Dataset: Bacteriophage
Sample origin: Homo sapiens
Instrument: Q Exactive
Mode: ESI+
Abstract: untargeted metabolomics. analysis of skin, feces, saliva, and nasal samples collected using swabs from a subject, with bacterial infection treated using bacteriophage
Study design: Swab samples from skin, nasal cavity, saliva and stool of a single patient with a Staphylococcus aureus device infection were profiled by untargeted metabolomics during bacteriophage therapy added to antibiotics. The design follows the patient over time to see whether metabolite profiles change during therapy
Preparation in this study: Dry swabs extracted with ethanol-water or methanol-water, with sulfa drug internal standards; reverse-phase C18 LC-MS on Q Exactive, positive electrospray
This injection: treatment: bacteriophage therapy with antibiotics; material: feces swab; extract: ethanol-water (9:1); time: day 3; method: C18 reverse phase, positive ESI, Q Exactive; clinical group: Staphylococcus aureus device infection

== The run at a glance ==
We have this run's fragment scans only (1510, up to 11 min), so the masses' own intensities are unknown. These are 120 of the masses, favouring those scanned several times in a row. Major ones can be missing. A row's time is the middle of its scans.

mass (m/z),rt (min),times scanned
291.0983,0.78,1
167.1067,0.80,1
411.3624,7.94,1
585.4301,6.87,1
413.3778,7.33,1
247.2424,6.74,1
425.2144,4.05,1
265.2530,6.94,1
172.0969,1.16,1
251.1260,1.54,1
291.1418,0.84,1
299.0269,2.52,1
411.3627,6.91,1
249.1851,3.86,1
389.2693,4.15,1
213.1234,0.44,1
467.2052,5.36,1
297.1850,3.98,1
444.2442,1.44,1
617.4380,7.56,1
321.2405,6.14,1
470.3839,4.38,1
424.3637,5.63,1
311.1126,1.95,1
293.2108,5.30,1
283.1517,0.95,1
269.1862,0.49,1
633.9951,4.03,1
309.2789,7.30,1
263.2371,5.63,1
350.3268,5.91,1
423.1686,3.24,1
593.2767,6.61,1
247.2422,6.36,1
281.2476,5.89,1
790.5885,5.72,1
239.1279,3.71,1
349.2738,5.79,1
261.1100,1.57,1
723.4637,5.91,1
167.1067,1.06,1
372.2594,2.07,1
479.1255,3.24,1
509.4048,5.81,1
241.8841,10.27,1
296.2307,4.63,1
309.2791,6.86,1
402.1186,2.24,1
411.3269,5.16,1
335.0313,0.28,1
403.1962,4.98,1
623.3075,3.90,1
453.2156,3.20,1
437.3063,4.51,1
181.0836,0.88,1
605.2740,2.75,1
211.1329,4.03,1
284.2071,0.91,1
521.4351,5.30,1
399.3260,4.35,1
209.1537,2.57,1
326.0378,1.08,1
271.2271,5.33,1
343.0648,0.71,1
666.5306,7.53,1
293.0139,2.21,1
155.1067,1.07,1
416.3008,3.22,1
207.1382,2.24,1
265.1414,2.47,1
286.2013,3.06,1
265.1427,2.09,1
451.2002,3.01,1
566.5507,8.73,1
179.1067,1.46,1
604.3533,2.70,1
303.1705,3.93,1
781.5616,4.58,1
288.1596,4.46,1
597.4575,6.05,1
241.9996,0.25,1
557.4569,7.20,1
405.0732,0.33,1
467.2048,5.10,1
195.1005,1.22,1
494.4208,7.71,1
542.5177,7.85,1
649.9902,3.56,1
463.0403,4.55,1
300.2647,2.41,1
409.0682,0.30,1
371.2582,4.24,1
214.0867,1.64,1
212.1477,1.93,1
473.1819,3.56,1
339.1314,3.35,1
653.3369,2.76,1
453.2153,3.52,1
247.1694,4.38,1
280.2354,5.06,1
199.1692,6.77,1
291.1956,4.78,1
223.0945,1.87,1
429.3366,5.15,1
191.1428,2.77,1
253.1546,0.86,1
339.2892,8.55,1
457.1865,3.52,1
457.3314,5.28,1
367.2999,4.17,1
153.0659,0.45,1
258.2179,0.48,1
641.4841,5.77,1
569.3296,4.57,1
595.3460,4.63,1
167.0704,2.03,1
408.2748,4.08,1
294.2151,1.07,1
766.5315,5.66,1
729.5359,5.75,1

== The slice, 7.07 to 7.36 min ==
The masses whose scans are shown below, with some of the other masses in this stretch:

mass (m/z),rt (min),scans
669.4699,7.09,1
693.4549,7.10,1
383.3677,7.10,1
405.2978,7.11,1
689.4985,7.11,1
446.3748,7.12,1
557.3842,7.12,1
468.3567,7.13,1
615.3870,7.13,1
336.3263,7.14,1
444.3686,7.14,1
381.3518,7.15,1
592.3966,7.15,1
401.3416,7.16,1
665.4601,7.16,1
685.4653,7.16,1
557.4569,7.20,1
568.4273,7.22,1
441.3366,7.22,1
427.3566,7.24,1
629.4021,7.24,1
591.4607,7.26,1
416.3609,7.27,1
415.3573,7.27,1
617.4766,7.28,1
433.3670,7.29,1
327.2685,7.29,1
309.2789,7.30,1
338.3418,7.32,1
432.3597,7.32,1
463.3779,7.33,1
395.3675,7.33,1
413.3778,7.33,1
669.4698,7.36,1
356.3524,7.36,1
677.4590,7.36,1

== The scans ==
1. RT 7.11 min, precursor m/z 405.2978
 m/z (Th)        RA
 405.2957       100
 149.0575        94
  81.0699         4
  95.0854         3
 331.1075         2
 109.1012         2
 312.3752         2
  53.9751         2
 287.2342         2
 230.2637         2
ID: Likely formula C23H42O4 ([M+Na]+, ion C23H42NaO4+). Estimated probability 0.90.
Peaks: m/z 405.2957 C23H42NaO4+ precursor | m/z 149.0575 C7H10NaO2+

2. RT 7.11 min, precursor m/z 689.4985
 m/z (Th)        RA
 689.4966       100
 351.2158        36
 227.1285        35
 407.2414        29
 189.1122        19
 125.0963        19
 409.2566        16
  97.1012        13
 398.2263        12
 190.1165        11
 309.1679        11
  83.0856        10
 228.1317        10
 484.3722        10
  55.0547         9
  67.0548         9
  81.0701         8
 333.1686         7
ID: By mass alone: 125.0963 C8H13O+, 97.1012 C7H13+, 83.0856 C6H11+, 81.0701 C6H9+, 67.0548 C5H7+, 55.0547 C4H7+.

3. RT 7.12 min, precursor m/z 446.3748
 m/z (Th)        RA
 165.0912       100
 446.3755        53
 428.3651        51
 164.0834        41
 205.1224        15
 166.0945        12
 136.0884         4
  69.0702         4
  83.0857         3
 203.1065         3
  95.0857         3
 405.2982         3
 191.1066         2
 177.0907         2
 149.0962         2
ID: Ion C27H48N3O2+; neutral C27H47N3O2, RDBE 6; structure open.
Peaks: m/z 446.3755 C27H48N3O2+ precursor | m/z 428.3651 C27H46N3O+ loss of H2O | m/z 205.1224 C13H17O2+ | m/z 165.0912 C10H13O2+ | m/z 164.0834 C10H12O2+•

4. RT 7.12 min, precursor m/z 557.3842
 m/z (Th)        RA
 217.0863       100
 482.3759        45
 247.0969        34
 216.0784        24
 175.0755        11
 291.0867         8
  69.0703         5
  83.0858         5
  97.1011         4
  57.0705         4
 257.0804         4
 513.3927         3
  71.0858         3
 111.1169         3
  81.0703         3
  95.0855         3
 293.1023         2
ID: Ion formula probably C34H53O6+. Estimated probability 0.81.
Peaks: m/z 482.3759 C32H50O3+• | m/z 291.0867 C15H15O6+ | m/z 247.0969 C14H15O4+ | m/z 217.0863 C13H13O3+ | m/z 216.0784 C13H12O3+• | m/z 175.0755 C11H11O2+ | m/z 97.1011 C7H13+ | m/z 83.0858 C6H11+ | m/z 69.0703 C5H9+

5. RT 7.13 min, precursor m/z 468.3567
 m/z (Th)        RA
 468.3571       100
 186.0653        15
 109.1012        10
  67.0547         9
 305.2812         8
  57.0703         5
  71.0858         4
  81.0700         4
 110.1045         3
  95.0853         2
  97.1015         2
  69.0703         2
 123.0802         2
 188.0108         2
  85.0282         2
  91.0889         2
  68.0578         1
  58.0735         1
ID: By mass alone: 123.0802 C8H11O+, 109.1012 C8H13+, 97.1015 C7H13+, 95.0853 C7H11+, 85.0282 C4H5O2+, 81.0700 C6H9+, 71.0858 C5H11+, 69.0703 C5H9+, 67.0547 C5H7+, 57.0703 C4H9+.

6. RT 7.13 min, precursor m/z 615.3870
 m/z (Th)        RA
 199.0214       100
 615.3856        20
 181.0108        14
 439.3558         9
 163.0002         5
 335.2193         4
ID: Ion formula probably C34H56NaO8+. Estimated probability 0.69.
Peaks: m/z 615.3856 C34H56NaO8+ precursor | m/z 439.3558 C28H48NaO2+ | m/z 199.0214 C6H8NaO6+ | m/z 181.0108 C6H6NaO5+ | m/z 163.0002 C6H4NaO4+

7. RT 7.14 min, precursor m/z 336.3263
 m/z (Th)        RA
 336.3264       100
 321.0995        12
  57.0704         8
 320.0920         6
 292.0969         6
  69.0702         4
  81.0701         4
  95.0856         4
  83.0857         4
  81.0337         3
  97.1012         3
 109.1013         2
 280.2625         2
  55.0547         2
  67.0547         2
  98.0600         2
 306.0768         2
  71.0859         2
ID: Composition C22H42NO+; not identified further. This scan alone may not settle the call. Estimated probability 0.94.
Peaks: m/z 336.3264 C22H42NO+ precursor | m/z 109.1013 C8H13+ | m/z 98.0600 C5H8NO+ | m/z 97.1012 C7H13+ | m/z 95.0856 C7H11+ | m/z 83.0857 C6H11+ | m/z 81.0701 C6H9+ | m/z 81.0337 C5H5O+ | m/z 71.0859 C5H11+ | m/z 69.0702 C5H9+ | m/z 67.0547 C5H7+ | m/z 57.0704 C4H9+ | m/z 55.0547 C4H7+

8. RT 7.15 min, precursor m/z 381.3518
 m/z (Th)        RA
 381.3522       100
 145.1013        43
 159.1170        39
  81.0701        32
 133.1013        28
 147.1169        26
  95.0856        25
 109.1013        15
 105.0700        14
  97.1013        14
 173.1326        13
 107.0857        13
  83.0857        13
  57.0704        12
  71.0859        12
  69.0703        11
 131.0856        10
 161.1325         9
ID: Composition C28H45+; not identified further. Estimated probability 0.97. Class: Steroids and steroid derivatives.
Peaks: m/z 381.3522 C28H45+ precursor | m/z 173.1326 C13H17+ | m/z 161.1325 C12H17+ | m/z 159.1170 C12H15+ | m/z 147.1169 C11H15+ | m/z 145.1013 C11H13+ | m/z 133.1013 C10H13+ | m/z 131.0856 C10H11+ | m/z 109.1013 C8H13+ | m/z 107.0857 C8H11+ | m/z 105.0700 C8H9+ | m/z 97.1013 C7H13+ | m/z 95.0856 C7H11+ | m/z 83.0857 C6H11+ | m/z 81.0701 C6H9+ | m/z 71.0859 C5H11+ | m/z 69.0703 C5H9+ | m/z 57.0704 C4H9+

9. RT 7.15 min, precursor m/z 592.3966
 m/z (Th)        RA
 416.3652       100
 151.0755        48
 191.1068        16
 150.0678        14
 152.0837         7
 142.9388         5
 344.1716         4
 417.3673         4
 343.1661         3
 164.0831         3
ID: Losses from the precursor: C6H8O6 to 416.3652. By mass alone: 151.0755 C9H11O2+.

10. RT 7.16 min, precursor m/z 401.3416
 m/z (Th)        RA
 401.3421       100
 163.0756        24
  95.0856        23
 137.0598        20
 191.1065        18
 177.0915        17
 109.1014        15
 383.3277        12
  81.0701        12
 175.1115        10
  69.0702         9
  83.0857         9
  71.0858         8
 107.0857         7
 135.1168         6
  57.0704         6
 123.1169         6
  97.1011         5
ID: Composition C27H45O2+; not identified further. Estimated probability 1.00. Class: Steroids and steroid derivatives.
Peaks: m/z 401.3421 C27H45O2+ precursor | m/z 191.1065 C12H15O2+ | m/z 177.0915 C11H13O2+ | m/z 175.1115 C12H15O+ | m/z 163.0756 C10H11O2+ | m/z 137.0598 C8H9O2+ | m/z 135.1168 C10H15+ | m/z 123.1169 C9H15+ | m/z 109.1014 C8H13+ | m/z 107.0857 C8H11+ | m/z 97.1011 C7H13+ | m/z 95.0856 C7H11+ | m/z 83.0857 C6H11+ | m/z 81.0701 C6H9+ | m/z 71.0858 C5H11+ | m/z 69.0702 C5H9+ | m/z 57.0704 C4H9+

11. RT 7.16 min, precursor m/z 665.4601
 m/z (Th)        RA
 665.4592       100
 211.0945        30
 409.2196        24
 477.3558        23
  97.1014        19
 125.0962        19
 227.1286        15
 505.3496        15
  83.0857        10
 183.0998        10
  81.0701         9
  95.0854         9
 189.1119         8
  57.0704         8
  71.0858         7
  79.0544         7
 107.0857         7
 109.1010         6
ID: Ion formula probably C36H66NaO9+.
Peaks: m/z 665.4592 C36H66NaO9+ precursor | m/z 505.3496 C28H50NaO6+ | m/z 477.3558 C27H50NaO5+ | m/z 409.2196 C20H34NaO7+ | m/z 227.1286 C12H19O4+ | m/z 211.0945 C9H16NaO4+ | m/z 189.1119 C9H17O4+ | m/z 183.0998 C8H16NaO3+ | m/z 125.0962 C8H13O+ | m/z 109.1010 C8H13+ | m/z 107.0857 C8H11+ | m/z 97.1014 C7H13+ | m/z 95.0854 C7H11+ | m/z 83.0857 C6H11+ | m/z 81.0701 C6H9+ | m/z 79.0544 C6H7+ | m/z 71.0858 C5H11+ | m/z 57.0704 C4H9+

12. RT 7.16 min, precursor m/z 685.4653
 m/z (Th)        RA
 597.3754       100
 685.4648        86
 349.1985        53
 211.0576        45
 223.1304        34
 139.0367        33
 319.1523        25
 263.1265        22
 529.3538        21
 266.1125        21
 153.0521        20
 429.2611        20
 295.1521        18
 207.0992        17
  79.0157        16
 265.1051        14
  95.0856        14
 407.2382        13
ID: Tentative formulas, best first: C39H66NaO8+ 0.57. Top candidate: [M+Na]+ of C39H66O8. If C39H66NaO8+: assigned product ions: 597.3754 C34H54NaO7+, 529.3538 C32H49O6+, 429.2611 C24H38NaO5+, 349.1985 C18H30NaO5+, 319.1523 C16H24NaO5+, 295.1521 C14H24NaO5+, 265.1051 C12H18NaO5+, 263.1265 C13H20NaO4+, 223.1304 C11H20NaO3+, 211.0576 C8H12NaO5+, 207.0992 C10H16NaO3+, 153.0521 C6H10NaO3+, 139.0367 C5H8NaO3+, 95.0856 C7H11+, 79.0157 C3H4NaO+.

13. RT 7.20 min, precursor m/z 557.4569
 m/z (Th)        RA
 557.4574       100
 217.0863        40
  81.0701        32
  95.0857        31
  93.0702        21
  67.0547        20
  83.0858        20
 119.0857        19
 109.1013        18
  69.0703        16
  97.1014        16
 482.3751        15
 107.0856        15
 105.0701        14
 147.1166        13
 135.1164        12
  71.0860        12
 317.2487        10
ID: Ion formula probably C36H61O4+. Estimated probability 0.85.
Peaks: m/z 557.4574 C36H61O4+ precursor | m/z 482.3751 C32H50O3+• | m/z 317.2487 C21H33O2+ | m/z 217.0863 C13H13O3+ | m/z 147.1166 C11H15+ | m/z 135.1164 C10H15+ | m/z 119.0857 C9H11+ | m/z 109.1013 C8H13+ | m/z 107.0856 C8H11+ | m/z 105.0701 C8H9+ | m/z 97.1014 C7H13+ | m/z 95.0857 C7H11+ | m/z 93.0702 C7H9+ | m/z 83.0858 C6H11+ | m/z 81.0701 C6H9+ | m/z 71.0860 C5H11+ | m/z 69.0703 C5H9+ | m/z 67.0547 C5H7+

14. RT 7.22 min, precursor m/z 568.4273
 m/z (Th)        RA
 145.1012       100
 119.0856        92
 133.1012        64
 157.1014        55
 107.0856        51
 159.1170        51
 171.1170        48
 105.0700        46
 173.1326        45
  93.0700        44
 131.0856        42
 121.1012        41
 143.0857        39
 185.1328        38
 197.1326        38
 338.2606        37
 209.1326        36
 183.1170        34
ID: By mass alone: 173.1326 C13H17+, 171.1170 C13H15+, 159.1170 C12H15+, 157.1014 C12H13+, 145.1012 C11H13+, 143.0857 C11H11+, 133.1012 C10H13+, 131.0856 C10H11+, 121.1012 C9H13+, 119.0856 C9H11+, 107.0856 C8H11+, 105.0700 C8H9+, 93.0700 C7H9+.

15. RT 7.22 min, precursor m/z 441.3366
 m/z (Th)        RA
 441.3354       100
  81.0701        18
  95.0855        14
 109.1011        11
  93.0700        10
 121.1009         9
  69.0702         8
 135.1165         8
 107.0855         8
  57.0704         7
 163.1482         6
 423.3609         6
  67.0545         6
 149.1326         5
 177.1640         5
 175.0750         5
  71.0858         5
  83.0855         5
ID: Ion formula probably C29H45O3+. This scan alone may not settle the call. Estimated probability 0.86.
Peaks: m/z 441.3354 C29H45O3+ precursor | m/z 177.1640 C13H21+ | m/z 175.0750 C11H11O2+ | m/z 163.1482 C12H19+ | m/z 149.1326 C11H17+ | m/z 135.1165 C10H15+ | m/z 121.1009 C9H13+ | m/z 109.1011 C8H13+ | m/z 107.0855 C8H11+ | m/z 95.0855 C7H11+ | m/z 93.0700 C7H9+ | m/z 83.0855 C6H11+ | m/z 81.0701 C6H9+ | m/z 71.0858 C5H11+ | m/z 69.0702 C5H9+ | m/z 67.0545 C5H7+ | m/z 57.0704 C4H9+

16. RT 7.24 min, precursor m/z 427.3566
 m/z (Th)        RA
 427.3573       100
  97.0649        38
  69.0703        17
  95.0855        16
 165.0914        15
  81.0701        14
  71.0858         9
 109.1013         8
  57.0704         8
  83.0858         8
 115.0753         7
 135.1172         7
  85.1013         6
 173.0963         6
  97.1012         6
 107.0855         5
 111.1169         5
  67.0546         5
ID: Composition C29H47O2+; not identified further. Estimated probability 1.00. Class: Steroids and steroid derivatives.
Peaks: m/z 427.3573 C29H47O2+ precursor | m/z 173.0963 C12H13O+ | m/z 165.0914 C10H13O2+ | m/z 135.1172 C10H15+ | m/z 115.0753 C6H11O2+ | m/z 111.1169 C8H15+ | m/z 109.1013 C8H13+ | m/z 107.0855 C8H11+ | m/z 97.1012 C7H13+ | m/z 97.0649 C6H9O+ | m/z 95.0855 C7H11+ | m/z 85.1013 C6H13+ | m/z 83.0858 C6H11+ | m/z 81.0701 C6H9+ | m/z 71.0858 C5H11+ | m/z 69.0703 C5H9+ | m/z 67.0546 C5H7+ | m/z 57.0704 C4H9+

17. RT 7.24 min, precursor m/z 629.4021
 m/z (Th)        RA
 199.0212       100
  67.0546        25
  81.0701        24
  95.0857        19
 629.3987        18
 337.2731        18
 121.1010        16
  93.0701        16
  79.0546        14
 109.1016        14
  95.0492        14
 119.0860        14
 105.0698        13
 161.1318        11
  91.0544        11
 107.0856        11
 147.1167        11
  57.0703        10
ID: Likely formula C35H58O8 ([M+Na]+, ion C35H58NaO8+). Estimated probability 0.83.
Peaks: m/z 629.3987 C35H58NaO8+ precursor | m/z 337.2731 C21H37O3+ | m/z 199.0212 C6H8NaO6+ | m/z 161.1318 C12H17+ | m/z 147.1167 C11H15+ | m/z 121.1010 C9H13+ | m/z 119.0860 C9H11+ | m/z 109.1016 C8H13+ | m/z 107.0856 C8H11+ | m/z 105.0698 C8H9+ | m/z 95.0857 C7H11+ | m/z 95.0492 C6H7O+ | m/z 93.0701 C7H9+ | m/z 91.0544 C7H7+ | m/z 81.0701 C6H9+ | m/z 79.0546 C6H7+ | m/z 67.0546 C5H7+ | m/z 57.0703 C4H9+

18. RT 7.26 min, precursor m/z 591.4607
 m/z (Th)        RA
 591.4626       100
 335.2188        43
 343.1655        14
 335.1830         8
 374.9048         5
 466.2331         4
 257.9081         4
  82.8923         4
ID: Ion formula probably C34H64NaO6+. This scan alone may not settle the call. Estimated probability 0.73.
Peaks: m/z 591.4626 C34H64NaO6+ precursor | m/z 335.2188 C18H32NaO4+ | m/z 335.1830 C17H28NaO5+

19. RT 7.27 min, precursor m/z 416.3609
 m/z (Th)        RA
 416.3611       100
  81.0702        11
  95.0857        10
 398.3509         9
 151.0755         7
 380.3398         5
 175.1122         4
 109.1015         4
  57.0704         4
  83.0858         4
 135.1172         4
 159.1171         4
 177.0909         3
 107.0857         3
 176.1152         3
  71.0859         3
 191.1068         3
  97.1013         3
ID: Likely formula C28H46O2 ([M+H]+, ion C28H47O2+). Estimated probability 0.78. Class: Steroids and steroid derivatives. The selected precursor is its M+1 isotope peak.

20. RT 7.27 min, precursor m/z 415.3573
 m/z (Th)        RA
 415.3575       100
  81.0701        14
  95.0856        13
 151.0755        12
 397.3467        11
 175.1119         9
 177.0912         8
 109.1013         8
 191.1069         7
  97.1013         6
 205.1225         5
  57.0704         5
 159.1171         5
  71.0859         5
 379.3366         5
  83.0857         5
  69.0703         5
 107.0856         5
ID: Likely formula C28H46O2 ([M+H]+, ion C28H47O2+). Estimated probability 0.82. Class: Steroids and steroid derivatives.
Structure candidates for C28H46O2 [M+H]+, most likely first: 7-Ketocampesterol, CC(C)C(C)CCC(C)C1CCC2C3C(=O)C=C4CC(O)CCC4(C)C3CCC12C: 0.25 | CCC(CCCC1CCC2C3C(=O)C=C4CC(O)CCC4(C)C3CCC12C)C(C)C: 0.15 | CC(C)C(C)CCC(C)C1CCC2C3C(C=O)=C4CC(O)CCC4(C)C3CCC12C: 0.12 | CC(CCCC(C)(C)C)C1CCC2C3C(=O)C=C4CC(O)CCC4(C)C3CCC12C: 0.10 | CC(C)C(C)CCC(C)C1CCC2C3C(=O)C(=O)C4CCCCC4(C)C3CCC12C: 0.04 | not listed: 0.34
Peaks: m/z 415.3575 C28H47O2+ precursor | m/z 397.3467 C28H45O+ loss of H2O | m/z 379.3366 C28H43+ loss of 2 H2O | m/z 205.1225 C13H17O2+ | m/z 191.1069 C12H15O2+ | m/z 177.0912 C11H13O2+ | m/z 175.1119 C12H15O+ | m/z 159.1171 C12H15+ | m/z 151.0755 C9H11O2+ | m/z 109.1013 C8H13+ | m/z 107.0856 C8H11+ | m/z 97.1013 C7H13+ | m/z 95.0856 C7H11+ | m/z 83.0857 C6H11+ | m/z 81.0701 C6H9+ | m/z 71.0859 C5H11+ | m/z 69.0703 C5H9+ | m/z 57.0704 C4H9+

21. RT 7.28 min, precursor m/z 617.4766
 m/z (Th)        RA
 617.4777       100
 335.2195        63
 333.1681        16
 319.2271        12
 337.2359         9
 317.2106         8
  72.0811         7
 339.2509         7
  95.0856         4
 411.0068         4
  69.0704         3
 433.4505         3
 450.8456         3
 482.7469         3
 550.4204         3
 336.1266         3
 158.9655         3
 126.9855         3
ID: Ion formula probably C36H66NaO6+. This scan alone may not settle the call. Estimated probability 0.65.
Peaks: m/z 617.4777 C36H66NaO6+ precursor | m/z 339.2509 C18H36NaO4+ | m/z 337.2359 C18H34NaO4+ | m/z 335.2195 C18H32NaO4+ | m/z 333.1681 C17H26NaO5+ | m/z 319.2271 C20H31O3+ | m/z 317.2106 C20H29O3+ | m/z 95.0856 C7H11+ | m/z 69.0704 C5H9+

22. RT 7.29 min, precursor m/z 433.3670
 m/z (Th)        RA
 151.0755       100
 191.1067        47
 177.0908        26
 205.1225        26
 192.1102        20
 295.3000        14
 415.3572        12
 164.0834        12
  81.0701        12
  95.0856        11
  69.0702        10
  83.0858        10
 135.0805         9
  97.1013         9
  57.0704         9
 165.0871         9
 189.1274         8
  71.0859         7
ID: Ion formula probably C28H49O3+. Estimated probability 0.62.
Peaks: m/z 415.3572 C28H47O2+ loss of H2O | m/z 295.3000 C20H39O+ | m/z 205.1225 C13H17O2+ | m/z 191.1067 C12H15O2+ | m/z 189.1274 C13H17O+ | m/z 177.0908 C11H13O2+ | m/z 164.0834 C10H12O2+• | m/z 151.0755 C9H11O2+ | m/z 135.0805 C9H11O+ | m/z 97.1013 C7H13+ | m/z 95.0856 C7H11+ | m/z 83.0858 C6H11+ | m/z 81.0701 C6H9+ | m/z 71.0859 C5H11+ | m/z 69.0702 C5H9+ | m/z 57.0704 C4H9+

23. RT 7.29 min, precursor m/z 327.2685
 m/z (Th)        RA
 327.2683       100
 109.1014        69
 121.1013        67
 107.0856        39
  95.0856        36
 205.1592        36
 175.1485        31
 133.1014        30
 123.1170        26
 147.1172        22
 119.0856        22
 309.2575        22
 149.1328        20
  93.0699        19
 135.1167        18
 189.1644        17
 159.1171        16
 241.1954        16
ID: Composition C23H35O+; not identified further. Estimated probability 0.99.
Peaks: m/z 327.2683 C23H35O+ precursor | m/z 309.2575 C23H33+ loss of H2O | m/z 241.1954 C18H25+ loss of C5H10O | m/z 205.1592 C14H21O+ | m/z 189.1644 C14H21+ | m/z 175.1485 C13H19+ | m/z 159.1171 C12H15+ | m/z 149.1328 C11H17+ | m/z 147.1172 C11H15+ | m/z 135.1167 C10H15+ | m/z 133.1014 C10H13+ | m/z 123.1170 C9H15+ | m/z 121.1013 C9H13+ | m/z 119.0856 C9H11+ | m/z 109.1014 C8H13+ | m/z 107.0856 C8H11+ | m/z 95.0856 C7H11+ | m/z 93.0699 C7H9+

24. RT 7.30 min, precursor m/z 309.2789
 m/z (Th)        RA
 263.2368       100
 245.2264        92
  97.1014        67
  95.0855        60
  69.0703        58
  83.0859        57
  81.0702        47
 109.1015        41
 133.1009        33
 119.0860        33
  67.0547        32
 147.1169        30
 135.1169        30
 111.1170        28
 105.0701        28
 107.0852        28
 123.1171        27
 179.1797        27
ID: C20H36O2, [M+H]+: FA 18:2 ethyl ester or an isomer (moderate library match). Compound class: fatty acid ester.
Peaks: m/z 263.2368 C18H31O+ loss of C2H6O | m/z 245.2264 C18H29+ | m/z 179.1797 C13H23+ | m/z 147.1169 C11H15+ | m/z 135.1169 C10H15+ | m/z 133.1009 C10H13+ | m/z 123.1171 C9H15+ | m/z 119.0860 C9H11+ | m/z 111.1170 C8H15+ | m/z 109.1015 C8H13+ | m/z 107.0852 C8H11+ | m/z 105.0701 C8H9+ | m/z 97.1014 C7H13+ | m/z 95.0855 C7H11+ | m/z 83.0859 C6H11+ | m/z 81.0702 C6H9+

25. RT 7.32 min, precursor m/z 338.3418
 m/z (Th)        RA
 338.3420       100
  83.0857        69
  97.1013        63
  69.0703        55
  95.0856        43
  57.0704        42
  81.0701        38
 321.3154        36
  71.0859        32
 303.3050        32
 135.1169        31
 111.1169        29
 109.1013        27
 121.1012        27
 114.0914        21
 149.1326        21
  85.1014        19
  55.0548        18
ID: Composition C22H44NO+; not identified further. Estimated probability 1.00. Class: Fatty Acyls.
Peaks: m/z 338.3420 C22H44NO+ precursor | m/z 321.3154 C22H41O+ loss of NH3 | m/z 303.3050 C22H39+ loss of H2O + NH3 | m/z 149.1326 C11H17+ | m/z 135.1169 C10H15+ | m/z 121.1012 C9H13+ | m/z 114.0914 C6H12NO+ | m/z 111.1169 C8H15+ | m/z 109.1013 C8H13+ | m/z 97.1013 C7H13+ | m/z 95.0856 C7H11+ | m/z 85.1014 C6H13+ | m/z 83.0857 C6H11+ | m/z 81.0701 C6H9+ | m/z 71.0859 C5H11+ | m/z 69.0703 C5H9+ | m/z 57.0704 C4H9+ | m/z 55.0548 C4H7+

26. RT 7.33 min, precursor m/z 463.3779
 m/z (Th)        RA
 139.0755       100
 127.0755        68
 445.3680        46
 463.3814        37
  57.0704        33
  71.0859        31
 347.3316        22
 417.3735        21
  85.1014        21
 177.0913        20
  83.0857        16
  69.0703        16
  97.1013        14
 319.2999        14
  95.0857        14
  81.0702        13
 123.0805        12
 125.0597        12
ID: Composition C29H51O4+; not identified further. Estimated probability 0.98.
Peaks: m/z 463.3814 C29H51O4+ precursor | m/z 445.3680 C29H49O3+ loss of H2O | m/z 417.3735 C28H49O2+ loss of CH2O2 | m/z 347.3316 C24H43O+ | m/z 319.2999 C22H39O+ | m/z 177.0913 C11H13O2+ | m/z 139.0755 C8H11O2+ | m/z 127.0755 C7H11O2+ | m/z 125.0597 C7H9O2+ | m/z 123.0805 C8H11O+ | m/z 97.1013 C7H13+ | m/z 95.0857 C7H11+ | m/z 85.1014 C6H13+ | m/z 83.0857 C6H11+ | m/z 81.0702 C6H9+ | m/z 71.0859 C5H11+ | m/z 69.0703 C5H9+ | m/z 57.0704 C4H9+

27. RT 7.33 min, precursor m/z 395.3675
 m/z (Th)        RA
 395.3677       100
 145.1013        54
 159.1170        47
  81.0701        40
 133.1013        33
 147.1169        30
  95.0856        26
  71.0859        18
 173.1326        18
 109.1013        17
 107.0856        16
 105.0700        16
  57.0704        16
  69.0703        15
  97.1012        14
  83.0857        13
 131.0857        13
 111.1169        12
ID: Likely formula C29H50O2 ([M+H-2H2O]+, ion C29H47+). Estimated probability 0.86. Class: Steroids and steroid derivatives.
Peaks: m/z 395.3677 C29H47+ precursor | m/z 173.1326 C13H17+ | m/z 159.1170 C12H15+ | m/z 147.1169 C11H15+ | m/z 145.1013 C11H13+ | m/z 133.1013 C10H13+ | m/z 131.0857 C10H11+ | m/z 111.1169 C8H15+ | m/z 109.1013 C8H13+ | m/z 107.0856 C8H11+ | m/z 105.0700 C8H9+ | m/z 97.1012 C7H13+ | m/z 95.0856 C7H11+ | m/z 83.0857 C6H11+ | m/z 81.0701 C6H9+ | m/z 71.0859 C5H11+ | m/z 69.0703 C5H9+ | m/z 57.0704 C4H9+

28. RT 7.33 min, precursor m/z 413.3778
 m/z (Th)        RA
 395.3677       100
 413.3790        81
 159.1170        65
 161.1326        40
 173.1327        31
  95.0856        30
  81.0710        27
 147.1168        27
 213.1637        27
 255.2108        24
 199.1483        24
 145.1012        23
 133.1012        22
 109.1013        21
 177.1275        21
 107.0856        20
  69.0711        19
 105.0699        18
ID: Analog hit: 7alpha-Hydroxycholesterol | CC(C)CCCC(C)C1CCC2C3C(O)C=C4CC(O)CCC4(C)C3CCC12C | [M+H-H2O]+ | delta +28.0313 | +C2H4. Ion formula C29H49O+.
Peaks: m/z 413.3790 C29H49O+ precursor | m/z 395.3677 C29H47+ loss of H2O | m/z 255.2108 C19H27+ | m/z 213.1637 C16H21+ | m/z 199.1483 C15H19+ | m/z 177.1275 C12H17O+ | m/z 173.1327 C13H17+ | m/z 161.1326 C12H17+ | m/z 159.1170 C12H15+ | m/z 147.1168 C11H15+ | m/z 145.1012 C11H13+ | m/z 133.1012 C10H13+ | m/z 109.1013 C8H13+ | m/z 107.0856 C8H11+ | m/z 105.0699 C8H9+ | m/z 95.0856 C7H11+

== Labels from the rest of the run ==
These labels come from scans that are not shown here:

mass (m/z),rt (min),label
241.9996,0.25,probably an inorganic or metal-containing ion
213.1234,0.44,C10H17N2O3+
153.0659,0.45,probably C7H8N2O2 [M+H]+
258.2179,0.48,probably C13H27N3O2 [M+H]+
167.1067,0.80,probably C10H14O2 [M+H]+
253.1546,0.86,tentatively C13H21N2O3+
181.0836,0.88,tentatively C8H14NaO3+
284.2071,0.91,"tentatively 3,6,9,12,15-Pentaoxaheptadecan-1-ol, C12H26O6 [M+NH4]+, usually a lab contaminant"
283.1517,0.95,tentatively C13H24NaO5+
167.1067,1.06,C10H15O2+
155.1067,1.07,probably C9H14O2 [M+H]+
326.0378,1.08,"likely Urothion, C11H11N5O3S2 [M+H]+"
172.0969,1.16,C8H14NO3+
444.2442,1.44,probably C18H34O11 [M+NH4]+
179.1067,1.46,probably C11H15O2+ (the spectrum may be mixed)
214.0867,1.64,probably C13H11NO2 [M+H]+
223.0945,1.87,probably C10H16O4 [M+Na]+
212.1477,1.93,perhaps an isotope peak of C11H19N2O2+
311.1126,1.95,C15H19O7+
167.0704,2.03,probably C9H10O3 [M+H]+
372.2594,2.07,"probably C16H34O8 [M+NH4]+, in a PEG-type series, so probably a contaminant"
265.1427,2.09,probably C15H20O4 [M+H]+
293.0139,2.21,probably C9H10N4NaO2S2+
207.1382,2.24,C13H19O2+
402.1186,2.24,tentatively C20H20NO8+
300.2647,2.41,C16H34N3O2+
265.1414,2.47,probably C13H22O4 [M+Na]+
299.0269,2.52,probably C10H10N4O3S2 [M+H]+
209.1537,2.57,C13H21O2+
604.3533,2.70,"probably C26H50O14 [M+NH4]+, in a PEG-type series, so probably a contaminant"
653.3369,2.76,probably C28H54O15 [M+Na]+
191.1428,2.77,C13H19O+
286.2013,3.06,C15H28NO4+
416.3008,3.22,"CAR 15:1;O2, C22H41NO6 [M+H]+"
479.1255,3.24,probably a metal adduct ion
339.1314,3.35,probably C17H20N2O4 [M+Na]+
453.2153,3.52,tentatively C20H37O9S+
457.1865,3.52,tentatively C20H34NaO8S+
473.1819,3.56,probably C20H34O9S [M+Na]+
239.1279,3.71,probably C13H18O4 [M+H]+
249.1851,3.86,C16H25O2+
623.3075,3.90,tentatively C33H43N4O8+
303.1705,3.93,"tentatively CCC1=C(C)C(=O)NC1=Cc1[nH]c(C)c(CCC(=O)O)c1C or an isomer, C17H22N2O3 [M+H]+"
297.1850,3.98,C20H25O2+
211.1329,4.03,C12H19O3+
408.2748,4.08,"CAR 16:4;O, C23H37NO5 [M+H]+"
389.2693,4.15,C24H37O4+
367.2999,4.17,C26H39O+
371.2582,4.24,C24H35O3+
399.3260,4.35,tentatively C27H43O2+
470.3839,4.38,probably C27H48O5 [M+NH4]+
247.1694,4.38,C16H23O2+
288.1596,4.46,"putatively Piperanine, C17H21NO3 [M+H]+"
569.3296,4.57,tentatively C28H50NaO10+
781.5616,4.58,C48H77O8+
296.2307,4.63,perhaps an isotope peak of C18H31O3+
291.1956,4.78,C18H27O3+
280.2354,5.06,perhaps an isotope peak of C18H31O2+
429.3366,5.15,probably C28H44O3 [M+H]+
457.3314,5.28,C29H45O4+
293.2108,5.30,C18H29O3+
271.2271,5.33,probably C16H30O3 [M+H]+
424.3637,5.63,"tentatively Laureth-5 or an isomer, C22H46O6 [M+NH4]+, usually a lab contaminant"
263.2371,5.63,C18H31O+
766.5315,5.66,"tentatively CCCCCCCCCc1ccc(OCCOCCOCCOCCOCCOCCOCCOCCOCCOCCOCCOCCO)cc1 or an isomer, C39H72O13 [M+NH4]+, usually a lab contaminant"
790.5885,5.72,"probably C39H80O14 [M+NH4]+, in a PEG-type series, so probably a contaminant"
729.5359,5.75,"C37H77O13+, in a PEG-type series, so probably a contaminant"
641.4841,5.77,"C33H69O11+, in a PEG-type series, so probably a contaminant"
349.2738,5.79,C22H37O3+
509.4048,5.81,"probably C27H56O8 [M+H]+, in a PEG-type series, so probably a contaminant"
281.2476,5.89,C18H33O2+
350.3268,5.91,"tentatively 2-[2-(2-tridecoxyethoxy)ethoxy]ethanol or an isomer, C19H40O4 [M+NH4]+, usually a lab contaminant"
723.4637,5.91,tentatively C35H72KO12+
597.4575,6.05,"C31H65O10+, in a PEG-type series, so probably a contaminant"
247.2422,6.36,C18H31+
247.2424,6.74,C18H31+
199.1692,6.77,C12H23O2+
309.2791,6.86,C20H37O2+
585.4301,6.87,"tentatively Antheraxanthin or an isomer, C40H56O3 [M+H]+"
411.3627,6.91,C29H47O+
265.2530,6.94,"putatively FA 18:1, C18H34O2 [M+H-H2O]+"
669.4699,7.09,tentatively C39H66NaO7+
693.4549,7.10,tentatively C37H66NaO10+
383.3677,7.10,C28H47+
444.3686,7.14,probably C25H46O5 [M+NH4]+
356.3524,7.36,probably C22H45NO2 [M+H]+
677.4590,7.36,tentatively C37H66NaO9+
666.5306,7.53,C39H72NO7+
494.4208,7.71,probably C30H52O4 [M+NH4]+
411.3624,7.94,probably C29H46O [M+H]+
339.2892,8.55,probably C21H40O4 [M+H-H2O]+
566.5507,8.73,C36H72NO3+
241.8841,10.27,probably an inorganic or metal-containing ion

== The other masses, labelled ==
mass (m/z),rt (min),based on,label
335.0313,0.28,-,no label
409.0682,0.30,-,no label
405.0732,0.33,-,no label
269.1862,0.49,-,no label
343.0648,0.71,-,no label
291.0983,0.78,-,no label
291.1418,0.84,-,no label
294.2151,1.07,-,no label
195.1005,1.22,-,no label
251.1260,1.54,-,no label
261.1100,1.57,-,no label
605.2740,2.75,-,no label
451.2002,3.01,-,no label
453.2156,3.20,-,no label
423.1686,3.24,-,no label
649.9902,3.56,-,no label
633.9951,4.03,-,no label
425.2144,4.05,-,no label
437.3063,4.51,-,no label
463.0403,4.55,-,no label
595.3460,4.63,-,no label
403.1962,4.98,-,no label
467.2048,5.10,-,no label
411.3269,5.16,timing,probably [M+H-H2O]+ of the molecule that gives 429.3366 (C28H44O3)
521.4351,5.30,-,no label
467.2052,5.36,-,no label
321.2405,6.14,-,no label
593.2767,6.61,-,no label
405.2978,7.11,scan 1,probably C23H42O4 [M+Na]+
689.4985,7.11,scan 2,no label
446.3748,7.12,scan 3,C27H48N3O2+
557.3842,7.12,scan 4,tentatively C34H53O6+
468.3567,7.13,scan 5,no label
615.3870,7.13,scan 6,tentatively C34H56NaO8+
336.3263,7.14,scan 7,probably C22H42NO+
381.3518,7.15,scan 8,C28H45+
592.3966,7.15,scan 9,no label
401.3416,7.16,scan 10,C27H45O2+
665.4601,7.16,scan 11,tentatively C36H66NaO9+
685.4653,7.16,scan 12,no label
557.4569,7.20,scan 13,tentatively C36H61O4+
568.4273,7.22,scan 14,no label
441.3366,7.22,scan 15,tentatively C29H45O3+
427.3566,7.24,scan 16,C29H47O2+
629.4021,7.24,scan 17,probably C35H58O8 [M+Na]+
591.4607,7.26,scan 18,tentatively C34H64NaO6+
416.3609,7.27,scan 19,perhaps an isotope peak of C28H47O2+
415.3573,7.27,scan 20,probably C28H46O2 [M+H]+
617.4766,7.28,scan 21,tentatively C36H66NaO6+
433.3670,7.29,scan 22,tentatively C28H49O3+
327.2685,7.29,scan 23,C23H35O+
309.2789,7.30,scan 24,"tentatively FA 18:2 ethyl ester or an isomer, C20H36O2 [M+H]+"
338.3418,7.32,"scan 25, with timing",probably [M+H-H2O]+ of the molecule that gives 356.3524 (C22H45NO2)
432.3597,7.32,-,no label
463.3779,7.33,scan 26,C29H51O4+
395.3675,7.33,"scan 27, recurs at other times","probably C29H50O2 [M+H-2H2O]+ (perhaps background, or a peak's tail)"
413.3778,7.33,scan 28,C29H49O+
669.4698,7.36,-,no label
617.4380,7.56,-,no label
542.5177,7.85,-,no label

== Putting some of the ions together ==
- At 5.15 min, 2 masses probably come from one molecule, C28H44O3: 429.3366 [M+H]+ and 411.3269 [M+H-H2O]+.
- At 7.36 min, 2 masses probably come from one molecule, C22H45NO2: 356.3524 [M+H]+ and 338.3418 [M+H-H2O]+.